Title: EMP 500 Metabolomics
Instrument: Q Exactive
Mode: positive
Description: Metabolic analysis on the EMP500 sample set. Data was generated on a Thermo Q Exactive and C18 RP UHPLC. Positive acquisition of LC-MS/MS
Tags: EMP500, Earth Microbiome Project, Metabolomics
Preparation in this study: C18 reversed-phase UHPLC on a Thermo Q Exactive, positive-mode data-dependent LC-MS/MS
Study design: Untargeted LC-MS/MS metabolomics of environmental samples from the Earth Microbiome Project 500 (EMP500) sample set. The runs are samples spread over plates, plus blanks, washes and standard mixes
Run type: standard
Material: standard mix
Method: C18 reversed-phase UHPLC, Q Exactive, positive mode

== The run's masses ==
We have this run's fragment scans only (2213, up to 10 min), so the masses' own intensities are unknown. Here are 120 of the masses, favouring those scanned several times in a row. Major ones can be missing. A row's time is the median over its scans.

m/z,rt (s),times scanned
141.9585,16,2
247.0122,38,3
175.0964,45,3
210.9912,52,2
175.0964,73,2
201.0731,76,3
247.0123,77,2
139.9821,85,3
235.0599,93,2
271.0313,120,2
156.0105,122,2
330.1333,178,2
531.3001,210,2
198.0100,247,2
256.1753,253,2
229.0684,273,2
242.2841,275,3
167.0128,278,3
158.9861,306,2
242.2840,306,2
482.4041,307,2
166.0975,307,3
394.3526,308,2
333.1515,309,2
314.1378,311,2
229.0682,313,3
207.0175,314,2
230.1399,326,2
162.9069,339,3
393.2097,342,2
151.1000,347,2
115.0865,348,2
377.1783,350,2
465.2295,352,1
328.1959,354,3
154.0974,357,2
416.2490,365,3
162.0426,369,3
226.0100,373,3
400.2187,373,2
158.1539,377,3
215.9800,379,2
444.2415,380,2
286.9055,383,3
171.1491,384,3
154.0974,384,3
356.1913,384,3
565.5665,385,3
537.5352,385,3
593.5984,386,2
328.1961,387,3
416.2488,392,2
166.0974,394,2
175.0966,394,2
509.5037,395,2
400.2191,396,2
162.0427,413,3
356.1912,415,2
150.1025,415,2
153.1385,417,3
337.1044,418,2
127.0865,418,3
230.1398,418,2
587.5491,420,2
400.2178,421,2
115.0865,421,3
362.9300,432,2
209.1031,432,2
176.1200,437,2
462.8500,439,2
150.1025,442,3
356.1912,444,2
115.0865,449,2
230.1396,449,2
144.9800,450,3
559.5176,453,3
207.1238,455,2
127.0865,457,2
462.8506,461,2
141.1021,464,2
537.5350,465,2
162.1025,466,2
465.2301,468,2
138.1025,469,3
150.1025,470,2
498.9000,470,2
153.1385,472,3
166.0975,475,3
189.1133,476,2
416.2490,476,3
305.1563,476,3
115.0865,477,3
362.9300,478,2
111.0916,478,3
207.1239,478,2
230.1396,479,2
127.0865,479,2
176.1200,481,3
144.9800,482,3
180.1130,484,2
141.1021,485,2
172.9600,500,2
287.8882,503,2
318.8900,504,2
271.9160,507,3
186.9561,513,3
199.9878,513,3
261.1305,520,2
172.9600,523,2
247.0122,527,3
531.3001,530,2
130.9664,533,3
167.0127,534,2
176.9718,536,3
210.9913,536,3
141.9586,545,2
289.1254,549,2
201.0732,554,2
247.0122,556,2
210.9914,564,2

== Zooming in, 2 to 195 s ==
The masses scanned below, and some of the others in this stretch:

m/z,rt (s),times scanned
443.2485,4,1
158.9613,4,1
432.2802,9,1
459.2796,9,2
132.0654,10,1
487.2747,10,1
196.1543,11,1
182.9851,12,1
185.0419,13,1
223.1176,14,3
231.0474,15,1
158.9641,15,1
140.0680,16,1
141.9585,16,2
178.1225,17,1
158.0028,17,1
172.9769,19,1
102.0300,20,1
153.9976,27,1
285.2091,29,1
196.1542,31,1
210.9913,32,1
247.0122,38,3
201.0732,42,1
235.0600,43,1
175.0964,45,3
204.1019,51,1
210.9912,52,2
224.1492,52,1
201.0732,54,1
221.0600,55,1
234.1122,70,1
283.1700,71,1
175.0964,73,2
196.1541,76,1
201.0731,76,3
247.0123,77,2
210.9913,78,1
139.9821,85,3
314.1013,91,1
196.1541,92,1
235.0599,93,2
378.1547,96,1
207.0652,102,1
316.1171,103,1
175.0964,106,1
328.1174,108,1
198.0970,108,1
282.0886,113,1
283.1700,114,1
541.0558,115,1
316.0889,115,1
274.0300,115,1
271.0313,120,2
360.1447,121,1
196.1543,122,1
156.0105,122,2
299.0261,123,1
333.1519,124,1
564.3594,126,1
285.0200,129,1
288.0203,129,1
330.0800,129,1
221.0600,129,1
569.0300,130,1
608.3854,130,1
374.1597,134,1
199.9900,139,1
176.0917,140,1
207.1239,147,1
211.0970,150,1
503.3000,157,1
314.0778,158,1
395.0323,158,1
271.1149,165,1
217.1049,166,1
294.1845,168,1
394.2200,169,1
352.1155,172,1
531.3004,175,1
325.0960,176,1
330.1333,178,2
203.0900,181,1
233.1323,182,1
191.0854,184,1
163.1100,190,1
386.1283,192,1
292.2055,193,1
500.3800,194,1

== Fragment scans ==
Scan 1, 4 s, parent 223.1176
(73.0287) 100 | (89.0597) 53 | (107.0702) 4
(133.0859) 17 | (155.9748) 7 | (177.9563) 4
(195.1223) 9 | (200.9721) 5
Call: Tentatively 2-[2-[2-(2-hydroxyethoxy)ethoxy]ethoxy]ethyl formate, O=COCCOCCOCCOCCO or a related isomer (C9H18O6, [M+H]+).
Peaks: 195.1223 = C8H19O5+ (CO lost); 89.0597 = C4H9O2+; 73.0287 = C3H5O2+
Possible structures for C9H18O6 [M+H]+ (probability): 2-[2-[2-(2-hydroxyethoxy)ethoxy]ethoxy]ethyl formate, O=COCCOCCOCCOCCO: 0.44; something else: 0.56

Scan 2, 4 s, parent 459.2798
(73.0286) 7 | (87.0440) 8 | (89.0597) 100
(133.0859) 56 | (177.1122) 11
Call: [M+H]+ of C20H42O11; best candidate, uncertain: decaethylene glycol, OCCOCCOCCOCCOCCOCCOCCOCCOCCOCCO.
Peaks: 177.1122 = C8H17O4+; 89.0597 = C4H9O2+; 87.0440 = C4H7O2+; 73.0286 = C3H5O2+
Possible structures for C20H42O11 [M+H]+ (probability): decaethylene glycol, OCCOCCOCCOCCOCCOCCOCCOCCOCCOCCO: 0.67; something else: 0.33

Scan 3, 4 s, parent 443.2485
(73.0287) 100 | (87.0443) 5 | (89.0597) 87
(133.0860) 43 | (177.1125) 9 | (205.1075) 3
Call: Ion C19H39O11+, likely [M+H]+ of C19H38O11; structure open.
Peaks: 177.1125 = C8H17O4+; 89.0597 = C4H9O2+; 87.0443 = C4H7O2+; 73.0287 = C3H5O2+
Possible structures for C19H38O11 [M+H]+ (probability): O=COCCOCCOCCOCCOCCOCCOCCOCCOCCO (in silico): 0.17; O=C(O)CCOCCOCCOCCOCCOCCOCCOCCOCCO: 0.05; something else: 0.78

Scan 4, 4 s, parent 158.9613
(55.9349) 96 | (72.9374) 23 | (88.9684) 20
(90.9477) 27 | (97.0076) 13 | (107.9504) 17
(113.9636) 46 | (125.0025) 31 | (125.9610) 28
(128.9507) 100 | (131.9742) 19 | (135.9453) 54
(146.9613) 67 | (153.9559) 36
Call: Likely salt cluster ion.

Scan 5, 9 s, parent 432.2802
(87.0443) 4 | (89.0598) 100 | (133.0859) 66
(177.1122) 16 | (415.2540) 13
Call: [M+NH4]+ of C18H38O10, probably Nonaethylene glycol, OCCOCCOCCOCCOCCOCCOCCOCCOCCO.
Peaks: 415.2540 = C18H39O10+ (NH3 lost); 177.1122 = C8H17O4+; 89.0598 = C4H9O2+; 87.0443 = C4H7O2+
Possible structures for C18H38O10 [M+NH4]+ (probability): Nonaethylene glycol, OCCOCCOCCOCCOCCOCCOCCOCCOCCO: 0.88; something else: 0.12

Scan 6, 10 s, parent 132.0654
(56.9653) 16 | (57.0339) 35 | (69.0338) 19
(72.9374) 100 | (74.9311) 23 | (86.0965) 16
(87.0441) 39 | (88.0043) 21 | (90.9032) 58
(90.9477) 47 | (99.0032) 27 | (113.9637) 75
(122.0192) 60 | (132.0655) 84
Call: Ion formula probably C5H10NO3+. Some main peaks are unassigned, so the spectrum may be mixed.

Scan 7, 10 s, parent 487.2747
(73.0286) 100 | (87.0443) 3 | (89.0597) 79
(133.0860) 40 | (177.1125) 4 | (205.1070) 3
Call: Ion formula probably C21H43O12+.
Peaks: 89.0597 = C4H9O2+; 73.0286 = C3H5O2+
Possible structures for C21H42O12 [M+H]+ (probability): O=COCCOCCOCCOCCOCCOCCOCCOCCOCCOCCO (in silico): 0.14; something else: 0.86

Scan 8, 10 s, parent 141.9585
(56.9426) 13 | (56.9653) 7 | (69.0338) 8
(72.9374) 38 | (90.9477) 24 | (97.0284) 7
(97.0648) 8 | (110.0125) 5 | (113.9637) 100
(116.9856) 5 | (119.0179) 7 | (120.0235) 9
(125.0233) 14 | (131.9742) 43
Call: Likely inorganic or metal-containing ion.

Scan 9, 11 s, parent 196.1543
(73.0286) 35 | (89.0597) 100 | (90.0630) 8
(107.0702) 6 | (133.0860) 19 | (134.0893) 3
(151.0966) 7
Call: [M+NH4]+ of C8H18O4; best candidate, uncertain: 2-[2-(2-Ethoxyethoxy)ethoxy]ethanol, CCOCCOCCOCCO.
Peaks: 151.0966 = C6H15O4+ (C2H7N lost); 107.0702 = C4H11O3+ (C4H11NO lost); 89.0597 = C4H9O2+; 73.0286 = C3H5O2+
Possible structures for C8H18O4 [M+NH4]+ (probability): 2-[2-(2-Ethoxyethoxy)ethoxy]ethanol, CCOCCOCCOCCO: 0.67; something else: 0.33

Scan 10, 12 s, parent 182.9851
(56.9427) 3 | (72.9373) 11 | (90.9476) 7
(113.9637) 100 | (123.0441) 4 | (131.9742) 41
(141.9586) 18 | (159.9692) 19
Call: Likely inorganic or metal-containing ion.

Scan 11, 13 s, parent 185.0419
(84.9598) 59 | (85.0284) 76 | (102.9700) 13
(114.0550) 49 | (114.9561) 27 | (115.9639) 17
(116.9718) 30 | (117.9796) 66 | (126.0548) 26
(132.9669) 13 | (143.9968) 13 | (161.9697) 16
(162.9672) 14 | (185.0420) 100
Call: Ion formula probably C6H10NaO5+. A better scan would help confirm this. Some main peaks are unassigned, so the spectrum may be mixed.

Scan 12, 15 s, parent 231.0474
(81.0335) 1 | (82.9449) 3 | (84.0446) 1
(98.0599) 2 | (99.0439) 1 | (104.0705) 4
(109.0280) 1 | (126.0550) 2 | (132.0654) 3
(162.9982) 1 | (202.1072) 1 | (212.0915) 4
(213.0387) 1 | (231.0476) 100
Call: Ion formula probably C7H12NaO7+. A better scan would help confirm this.

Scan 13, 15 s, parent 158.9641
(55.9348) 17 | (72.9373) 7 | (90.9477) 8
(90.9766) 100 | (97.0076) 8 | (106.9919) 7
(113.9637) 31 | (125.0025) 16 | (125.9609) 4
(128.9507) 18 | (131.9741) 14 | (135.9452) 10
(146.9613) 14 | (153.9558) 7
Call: Likely salt cluster ion. A better scan would help confirm this.

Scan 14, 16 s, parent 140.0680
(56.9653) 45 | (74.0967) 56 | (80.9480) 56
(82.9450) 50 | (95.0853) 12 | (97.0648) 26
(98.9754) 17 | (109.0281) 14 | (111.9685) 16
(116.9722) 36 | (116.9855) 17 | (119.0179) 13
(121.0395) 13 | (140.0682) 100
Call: Unknown.

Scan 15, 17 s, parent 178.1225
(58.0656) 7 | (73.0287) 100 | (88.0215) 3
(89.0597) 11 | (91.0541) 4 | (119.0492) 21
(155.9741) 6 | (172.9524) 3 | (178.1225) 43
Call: Ion formula probably C11H16NO+. Some main peaks are unassigned, so the spectrum may be mixed.

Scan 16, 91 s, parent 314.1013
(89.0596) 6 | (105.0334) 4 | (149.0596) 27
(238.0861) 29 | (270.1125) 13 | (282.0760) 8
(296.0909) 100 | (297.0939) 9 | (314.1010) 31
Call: Ion C17H16NO5+, likely [M+H]+ of C17H15NO5; structure open.
Peaks: 314.1010 = C17H16NO5+ precursor; 296.0909 = C17H14NO4+ (H2O lost); 282.0760 = C16H12NO4+ (CH4O lost); 270.1125 = C16H16NO3+ (CO2 lost); 238.0861 = C15H12NO2+ (C2H4O3 lost); 149.0596 = C9H9O2+; 105.0334 = C7H5O+

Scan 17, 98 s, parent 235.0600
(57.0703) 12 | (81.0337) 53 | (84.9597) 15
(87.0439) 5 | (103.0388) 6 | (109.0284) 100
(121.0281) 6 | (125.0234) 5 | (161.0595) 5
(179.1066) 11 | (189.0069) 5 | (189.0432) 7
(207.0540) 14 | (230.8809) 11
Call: Tentatively Cirsiumaldehyde, O=Cc1ccc(COCc2ccc(C=O)o2)o1 or a related isomer (C12H10O5, [M+H]+).
Peaks: 161.0595 = C10H9O2+ (C2H2O3 lost); 125.0234 = C6H5O3+; 121.0281 = C7H5O2+; 109.0284 = C6H5O2+; 103.0388 = C4H7O3+; 87.0439 = C4H7O2+; 81.0337 = C5H5O+
Possible structures for C12H10O5 [M+H]+ (probability): Cirsiumaldehyde, O=Cc1ccc(COCc2ccc(C=O)o2)o1: 0.28; something else: 0.72

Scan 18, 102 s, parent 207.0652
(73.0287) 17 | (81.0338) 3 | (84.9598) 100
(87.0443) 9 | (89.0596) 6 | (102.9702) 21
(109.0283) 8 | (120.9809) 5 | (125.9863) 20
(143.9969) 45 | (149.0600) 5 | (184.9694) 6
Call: The ion is C11H11O4+. A better scan would help confirm this. Some main peaks are unassigned, so the spectrum may be mixed.

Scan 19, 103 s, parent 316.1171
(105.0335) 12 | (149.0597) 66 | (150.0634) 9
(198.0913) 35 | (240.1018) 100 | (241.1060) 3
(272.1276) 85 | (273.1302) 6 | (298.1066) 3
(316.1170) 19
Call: Ion C17H18NO5+, likely [M+H]+ of C17H17NO5; structure open.
Peaks: 316.1170 = C17H18NO5+ precursor; 272.1276 = C16H18NO3+ (CO2 lost); 240.1018 = C15H14NO2+ (C2H4O3 lost); 198.0913 = C13H12NO+; 149.0597 = C9H9O2+; 105.0335 = C7H5O+

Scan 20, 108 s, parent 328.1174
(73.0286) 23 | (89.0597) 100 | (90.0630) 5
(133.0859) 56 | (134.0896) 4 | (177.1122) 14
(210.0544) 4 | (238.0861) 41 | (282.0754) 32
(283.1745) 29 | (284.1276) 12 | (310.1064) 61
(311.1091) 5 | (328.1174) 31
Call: Ion C18H18NO5+, likely [M+H]+ of C18H17NO5; structure open.
Peaks: 328.1174 = C18H18NO5+ precursor; 310.1064 = C18H16NO4+ (H2O lost); 284.1276 = C17H18NO3+ (CO2 lost); 282.0754 = C16H12NO4+ (C2H6O lost); 238.0861 = C15H12NO2+ (C3H6O3 lost); 210.0544 = C13H8NO2+; 73.0286 = C3H5O2+

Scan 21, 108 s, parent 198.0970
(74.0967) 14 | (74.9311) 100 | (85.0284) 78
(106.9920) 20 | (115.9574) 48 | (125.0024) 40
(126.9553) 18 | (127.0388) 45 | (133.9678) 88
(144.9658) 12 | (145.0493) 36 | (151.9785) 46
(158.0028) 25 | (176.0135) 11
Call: Ion C6H16NO6+, likely [M+NH4]+ of C6H12O6; structure open. Some main peaks are unassigned, so the spectrum may be mixed.

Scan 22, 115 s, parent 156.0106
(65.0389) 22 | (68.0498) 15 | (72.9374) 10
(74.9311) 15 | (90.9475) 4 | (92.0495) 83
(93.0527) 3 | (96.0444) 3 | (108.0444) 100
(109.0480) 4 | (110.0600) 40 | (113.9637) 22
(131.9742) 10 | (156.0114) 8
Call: Sulfanilic acid, Nc1ccc(S(=O)(=O)O)cc1; C6H7NO3S, [M+H-H2O]+. No standard was run.
Peaks: 156.0114 = C6H6NO2S+ precursor; 113.9637 = C3NO2S+ (C3H6 lost); 108.0444 = C6H6NO+ (OS lost); 92.0495 = C6H6N+ (O2S lost); 68.0498 = C4H6N+ (C2O2S lost); 65.0389 = C5H5+ (CHNO2S lost)
Possible structures for C6H7NO3S [M+H-H2O]+ (probability): Sulfanilic acid, Nc1ccc(S(=O)(=O)O)cc1: 0.96; something else: 0.04

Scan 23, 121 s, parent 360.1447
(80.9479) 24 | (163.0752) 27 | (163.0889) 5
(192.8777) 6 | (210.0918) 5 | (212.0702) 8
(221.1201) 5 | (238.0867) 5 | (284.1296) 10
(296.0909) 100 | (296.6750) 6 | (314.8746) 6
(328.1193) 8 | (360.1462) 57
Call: Ion C19H22NO6+, likely [M+H]+ of C19H21NO6; structure open. A better scan would help confirm this.
Peaks: 360.1462 = C19H22NO6+ precursor; 328.1193 = C18H18NO5+ (CH4O lost); 296.0909 = C17H14NO4+; 284.1296 = C17H18NO3+ (C2H4O3 lost); 238.0867 = C15H12NO2+; 212.0702 = C13H10NO2+; 210.0918 = C14H12NO+; 163.0752 = C10H11O2+
Possible structures for C19H21NO6 [M+H]+ (probability): COCCCN1C(=O)C(=Cc2ccc3c(c2)OCO3)C(C(=O)OC)=C1C: 0.35; COC(=O)C1=C(C)NC(C)=C(C(=O)OC)C1c1ccc(C(=O)OC)cc1: 0.22; something else: 0.43

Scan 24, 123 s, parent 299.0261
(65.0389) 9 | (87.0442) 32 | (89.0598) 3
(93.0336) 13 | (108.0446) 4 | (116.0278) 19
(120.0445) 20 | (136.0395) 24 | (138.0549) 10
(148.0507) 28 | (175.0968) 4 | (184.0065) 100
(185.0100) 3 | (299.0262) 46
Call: Ion C10H11N4O3S2+, likely [M+H]+ of C10H10N4O3S2; structure open. Likely class: Benzene and substituted derivatives.
Peaks: 299.0262 = C10H11N4O3S2+ precursor; 184.0065 = C7H6NO3S+; 175.0968 = C9H11N4+; 148.0507 = C7H6N3O+; 138.0549 = C7H8NO2+; 136.0395 = C7H6NO2+; 120.0445 = C7H6NO+; 116.0278 = C3H6N3S+; 108.0446 = C6H6NO+; 93.0336 = C6H5O+; 87.0442 = C4H7O2+; 65.0389 = C5H5+
Possible structures for C10H10N4O3S2 [M+H]+ (probability): Cc1nnc(NS(=O)(=O)c2ccc(NC=O)cc2)s1 (in silico): 0.22; something else: 0.78

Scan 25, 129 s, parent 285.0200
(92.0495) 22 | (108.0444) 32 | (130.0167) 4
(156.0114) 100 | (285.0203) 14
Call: Neutral formula C10H9ClN4O2S ([M+H]+); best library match Sulfachloropyridazine, SMILES Nc1ccc(S(=O)(=O)Nc2ccc(Cl)nn2)cc1.
Peaks: 285.0203 = C10H10ClN4O2S+ precursor; 156.0114 = C6H6NO2S+; 130.0167 = C4H5ClN3+; 108.0444 = C6H6NO+; 92.0495 = C6H6N+

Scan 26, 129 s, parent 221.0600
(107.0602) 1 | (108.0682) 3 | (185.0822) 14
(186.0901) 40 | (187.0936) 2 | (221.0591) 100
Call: Ion C10H10ClN4+, likely [M+H]+ of C10H9ClN4; structure open.
Peaks: 221.0591 = C10H10ClN4+ precursor; 186.0901 = C10H10N4+•; 185.0822 = C10H9N4+ (HCl lost)
Possible structures for C10H9ClN4 [M+H]+ (probability): 4-N-(6-chloropyridazin-3-yl)benzene-1,4-diamine, Nc1ccc(Nc2ccc(Cl)nn2)cc1: 0.15; 4-N-(5-chloropyrimidin-2-yl)benzene-1,4-diamine, Nc1ccc(Nc2ncc(Cl)cn2)cc1: 0.04; Nc1ccc(Nc2nccc(Cl)n2)cc1 (in silico): 0.03; something else: 0.78

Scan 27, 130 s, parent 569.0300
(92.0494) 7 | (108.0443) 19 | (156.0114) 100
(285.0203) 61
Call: Appears at about the same time as scan 25, and together they fit one molecule, C10H9ClN4O2S, as [M+H]+ there and [2M+H]+ here. That would make the ion C20H19Cl2N8O4S2+.
Peaks: 108.0443 = C6H6NO+; 92.0494 = C6H6N+

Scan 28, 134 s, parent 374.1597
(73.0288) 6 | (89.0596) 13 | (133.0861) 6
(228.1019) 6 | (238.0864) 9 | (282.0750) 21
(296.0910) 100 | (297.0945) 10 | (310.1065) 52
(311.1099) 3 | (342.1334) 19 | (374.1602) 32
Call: Ion C20H24NO6+, likely [M+H]+ of C20H23NO6; structure open.
Peaks: 374.1602 = C20H24NO6+ precursor; 342.1334 = C19H20NO5+ (CH4O lost); 310.1065 = C18H16NO4+; 296.0910 = C17H14NO4+; 238.0864 = C15H12NO2+; 228.1019 = C14H14NO2+; 89.0596 = C4H9O2+; 73.0288 = C3H5O2+

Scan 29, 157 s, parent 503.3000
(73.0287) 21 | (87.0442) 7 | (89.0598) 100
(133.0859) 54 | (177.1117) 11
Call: Fragments with one fitting formula: 89.0598 C4H9O2+, 87.0442 C4H7O2+, 73.0287 C3H5O2+. Formula candidates: C29H43O7+ 0.47.

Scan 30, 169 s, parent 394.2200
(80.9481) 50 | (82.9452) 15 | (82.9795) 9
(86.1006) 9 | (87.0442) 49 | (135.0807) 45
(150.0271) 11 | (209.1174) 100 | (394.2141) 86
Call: [M+NH4]+ of C21H28O6, probably Bisphenol A bis(2,3-dihydroxypropyl) ether, CC(C)(c1ccc(OCC(O)CO)cc1)c1ccc(OCC(O)CO)cc1.
Peaks: 209.1174 = C12H17O3+; 135.0807 = C9H11O+; 87.0442 = C4H7O2+
Possible structures for C21H28O6 [M+NH4]+ (probability): Bisphenol A bis(2,3-dihydroxypropyl) ether, CC(C)(c1ccc(OCC(O)CO)cc1)c1ccc(OCC(O)CO)cc1: 0.79; something else: 0.21

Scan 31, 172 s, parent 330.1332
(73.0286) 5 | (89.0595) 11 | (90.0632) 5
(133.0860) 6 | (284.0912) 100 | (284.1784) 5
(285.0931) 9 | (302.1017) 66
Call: Ion C18H20NO5+, likely [M+H]+ of C18H19NO5; structure open.
Peaks: 302.1017 = C16H16NO5+ (C2H4 lost); 284.0912 = C16H14NO4+ (C2H6O lost); 73.0286 = C3H5O2+

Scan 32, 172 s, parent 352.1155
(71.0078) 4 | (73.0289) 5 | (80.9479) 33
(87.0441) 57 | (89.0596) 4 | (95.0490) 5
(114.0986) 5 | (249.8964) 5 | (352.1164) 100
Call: Ion C18H19NNaO5+, likely [M+Na]+ of C18H19NO5; structure open. This ion alone may not settle the call.
Peaks: 352.1164 = C18H19NNaO5+ precursor; 95.0490 = C6H7O+; 87.0441 = C4H7O2+; 73.0289 = C3H5O2+

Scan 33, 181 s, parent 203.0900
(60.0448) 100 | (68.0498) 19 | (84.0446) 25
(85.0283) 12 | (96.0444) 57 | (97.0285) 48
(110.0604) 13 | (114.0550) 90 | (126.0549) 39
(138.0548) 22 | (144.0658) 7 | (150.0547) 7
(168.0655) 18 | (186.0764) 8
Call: Fragments with one fitting formula: 144.0658 C6H10NO3+, 85.0283 C4H5O2+, 84.0446 C4H6NO+, 68.0498 C4H6N+, 60.0448 C2H6NO+.

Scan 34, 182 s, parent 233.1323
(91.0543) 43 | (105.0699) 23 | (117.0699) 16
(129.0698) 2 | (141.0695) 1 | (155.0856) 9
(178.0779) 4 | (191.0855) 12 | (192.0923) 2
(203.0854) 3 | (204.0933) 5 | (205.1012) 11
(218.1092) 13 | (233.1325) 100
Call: The ion is C18H17+.
Peaks: 233.1325 = C18H17+ precursor; 218.1092 = C17H14+•; 205.1012 = C16H13+ (C2H4 lost); 204.0933 = C16H12+•; 203.0854 = C16H11+ (C2H6 lost); 191.0855 = C15H11+ (C3H6 lost); 155.0856 = C12H11+ (C6H6 lost); 129.0698 = C10H9+; 117.0699 = C9H9+; 105.0699 = C8H9+; 91.0543 = C7H7+

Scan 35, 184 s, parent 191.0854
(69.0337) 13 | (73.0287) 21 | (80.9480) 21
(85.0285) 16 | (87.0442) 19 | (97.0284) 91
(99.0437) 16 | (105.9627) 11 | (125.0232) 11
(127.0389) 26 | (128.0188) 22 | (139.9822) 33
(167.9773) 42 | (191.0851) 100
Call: Ion formula probably C15H11+. Possibly formed in the source. Some main peaks are unassigned, so the spectrum may be mixed.

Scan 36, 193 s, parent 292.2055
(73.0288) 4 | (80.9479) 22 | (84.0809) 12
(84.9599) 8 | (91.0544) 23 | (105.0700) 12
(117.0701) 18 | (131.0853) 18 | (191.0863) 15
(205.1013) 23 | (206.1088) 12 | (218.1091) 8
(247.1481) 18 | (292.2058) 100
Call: Ion C21H26N+, likely [M+H]+ of C21H25N; structure open.
Peaks: 292.2058 = C21H26N+ precursor; 247.1481 = C19H19+ (C2H7N lost); 218.1091 = C17H14+•; 206.1088 = C16H14+•; 205.1013 = C16H13+ (C5H13N lost); 191.0863 = C15H11+; 131.0853 = C10H11+; 117.0701 = C9H9+; 105.0700 = C8H9+; 91.0544 = C7H7+; 84.0809 = C5H10N+

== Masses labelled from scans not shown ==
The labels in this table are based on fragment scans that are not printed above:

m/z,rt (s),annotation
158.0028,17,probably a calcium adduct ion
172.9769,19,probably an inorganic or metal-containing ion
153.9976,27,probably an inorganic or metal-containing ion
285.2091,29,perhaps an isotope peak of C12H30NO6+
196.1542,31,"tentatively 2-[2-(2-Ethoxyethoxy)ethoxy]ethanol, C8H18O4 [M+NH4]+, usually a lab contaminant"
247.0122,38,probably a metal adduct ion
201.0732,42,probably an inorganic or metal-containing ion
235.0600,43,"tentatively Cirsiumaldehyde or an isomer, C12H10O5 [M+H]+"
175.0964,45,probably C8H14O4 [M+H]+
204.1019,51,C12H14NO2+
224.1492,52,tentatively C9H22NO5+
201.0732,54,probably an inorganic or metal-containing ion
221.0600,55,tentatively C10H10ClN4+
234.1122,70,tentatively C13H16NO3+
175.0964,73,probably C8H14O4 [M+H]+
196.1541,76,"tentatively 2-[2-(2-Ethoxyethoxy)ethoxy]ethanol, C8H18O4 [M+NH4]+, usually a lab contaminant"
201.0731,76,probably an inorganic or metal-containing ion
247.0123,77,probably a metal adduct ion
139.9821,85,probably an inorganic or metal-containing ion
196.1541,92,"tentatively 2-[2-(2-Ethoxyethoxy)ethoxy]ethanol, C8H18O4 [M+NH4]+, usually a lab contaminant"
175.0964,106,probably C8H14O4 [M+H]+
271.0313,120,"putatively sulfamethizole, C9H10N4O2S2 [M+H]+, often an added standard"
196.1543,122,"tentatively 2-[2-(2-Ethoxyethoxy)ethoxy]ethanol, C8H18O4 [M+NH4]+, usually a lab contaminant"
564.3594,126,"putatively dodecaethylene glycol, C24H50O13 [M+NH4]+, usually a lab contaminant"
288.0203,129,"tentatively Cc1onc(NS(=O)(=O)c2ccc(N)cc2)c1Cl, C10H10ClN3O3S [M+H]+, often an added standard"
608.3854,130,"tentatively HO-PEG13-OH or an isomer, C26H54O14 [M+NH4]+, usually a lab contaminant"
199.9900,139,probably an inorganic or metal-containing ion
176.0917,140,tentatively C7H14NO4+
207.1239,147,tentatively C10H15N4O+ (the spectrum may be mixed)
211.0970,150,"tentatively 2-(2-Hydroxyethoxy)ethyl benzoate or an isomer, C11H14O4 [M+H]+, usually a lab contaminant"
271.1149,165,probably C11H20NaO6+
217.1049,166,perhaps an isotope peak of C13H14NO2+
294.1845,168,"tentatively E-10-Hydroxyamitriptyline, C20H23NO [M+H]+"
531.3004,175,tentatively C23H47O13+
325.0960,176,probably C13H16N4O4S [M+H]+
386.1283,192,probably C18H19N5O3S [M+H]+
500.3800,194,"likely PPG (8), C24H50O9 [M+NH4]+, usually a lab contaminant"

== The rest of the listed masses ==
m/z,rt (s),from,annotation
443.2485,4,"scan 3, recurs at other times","probably C19H38O11 [M+H]+ (perhaps background, or a peak's tail)"
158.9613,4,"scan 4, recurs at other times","probably a salt cluster ion (perhaps background, or a peak's tail)"
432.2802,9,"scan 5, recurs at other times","likely Nonaethylene glycol, C18H38O10 [M+NH4]+, usually a lab contaminant (perhaps background, or a peak's tail)"
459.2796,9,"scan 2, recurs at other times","tentatively decaethylene glycol, C20H42O11 [M+H]+, usually a lab contaminant (perhaps background, or a peak's tail)"
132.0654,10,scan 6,tentatively C5H10NO3+ (the spectrum may be mixed)
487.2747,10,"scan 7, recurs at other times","tentatively C21H43O12+ (perhaps background, or a peak's tail)"
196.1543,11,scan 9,"tentatively 2-[2-(2-Ethoxyethoxy)ethoxy]ethanol, C8H18O4 [M+NH4]+, usually a lab contaminant"
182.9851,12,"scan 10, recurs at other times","probably an inorganic or metal-containing ion (perhaps background, or a peak's tail)"
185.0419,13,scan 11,tentatively C6H10NaO5+ (the spectrum may be mixed)
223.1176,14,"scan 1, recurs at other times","tentatively 2-[2-[2-(2-hydroxyethoxy)ethoxy]ethoxy]ethyl formate or an isomer, C9H18O6 [M+H]+, usually a lab contaminant (perhaps background, or a peak's tail)"
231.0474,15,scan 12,tentatively C7H12NaO7+
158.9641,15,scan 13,probably a salt cluster ion
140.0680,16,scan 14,unknown
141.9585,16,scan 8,probably an inorganic or metal-containing ion
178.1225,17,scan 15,tentatively C11H16NO+ (the spectrum may be mixed)
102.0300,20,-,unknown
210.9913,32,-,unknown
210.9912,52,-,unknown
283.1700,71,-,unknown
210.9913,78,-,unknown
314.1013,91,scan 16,probably C17H15NO5 [M+H]+
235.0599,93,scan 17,"tentatively Cirsiumaldehyde or an isomer, C12H10O5 [M+H]+"
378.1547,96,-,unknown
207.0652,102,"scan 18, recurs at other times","probably C11H11O4+ (the spectrum may be mixed) (perhaps background, or a peak's tail)"
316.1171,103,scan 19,probably C17H17NO5 [M+H]+
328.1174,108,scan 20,probably C18H17NO5 [M+H]+
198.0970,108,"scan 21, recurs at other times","probably C6H12O6 [M+NH4]+ (the spectrum may be mixed) (perhaps background, or a peak's tail)"
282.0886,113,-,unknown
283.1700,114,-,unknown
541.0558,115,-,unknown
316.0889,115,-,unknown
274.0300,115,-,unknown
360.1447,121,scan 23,probably C19H21NO6 [M+H]+
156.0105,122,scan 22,"Sulfanilic acid, C6H7NO3S [M+H-H2O]+, usually a lab contaminant"
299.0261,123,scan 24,probably C10H10N4O3S2 [M+H]+
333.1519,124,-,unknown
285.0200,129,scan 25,"putatively Sulfachloropyridazine, C10H9ClN4O2S [M+H]+, often an added standard"
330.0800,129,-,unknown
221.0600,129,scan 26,probably C10H9ClN4 [M+H]+
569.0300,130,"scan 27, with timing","probably [2M+H]+ of the molecule that gives 285.0200 (putatively Sulfachloropyridazine), often an added standard"
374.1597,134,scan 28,probably C20H23NO6 [M+H]+
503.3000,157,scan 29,unknown
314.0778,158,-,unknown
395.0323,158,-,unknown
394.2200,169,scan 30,"likely Bisphenol A bis(2,3-dihydroxypropyl) ether, C21H28O6 [M+NH4]+, usually a lab contaminant"
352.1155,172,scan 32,probably C18H19NO5 [M+Na]+
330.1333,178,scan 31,probably C18H19NO5 [M+H]+
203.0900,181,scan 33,unknown
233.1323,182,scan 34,C18H17+
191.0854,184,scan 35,tentatively C15H11+ (the spectrum may be mixed)
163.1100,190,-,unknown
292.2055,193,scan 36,probably C21H25N [M+H]+

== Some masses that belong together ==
- At 129 s, 2 masses probably come from one molecule, putatively Sulfachloropyridazine (C10H9ClN4O2S), often an added standard: 285.0200 [M+H]+ and 569.0300 [2M+H]+.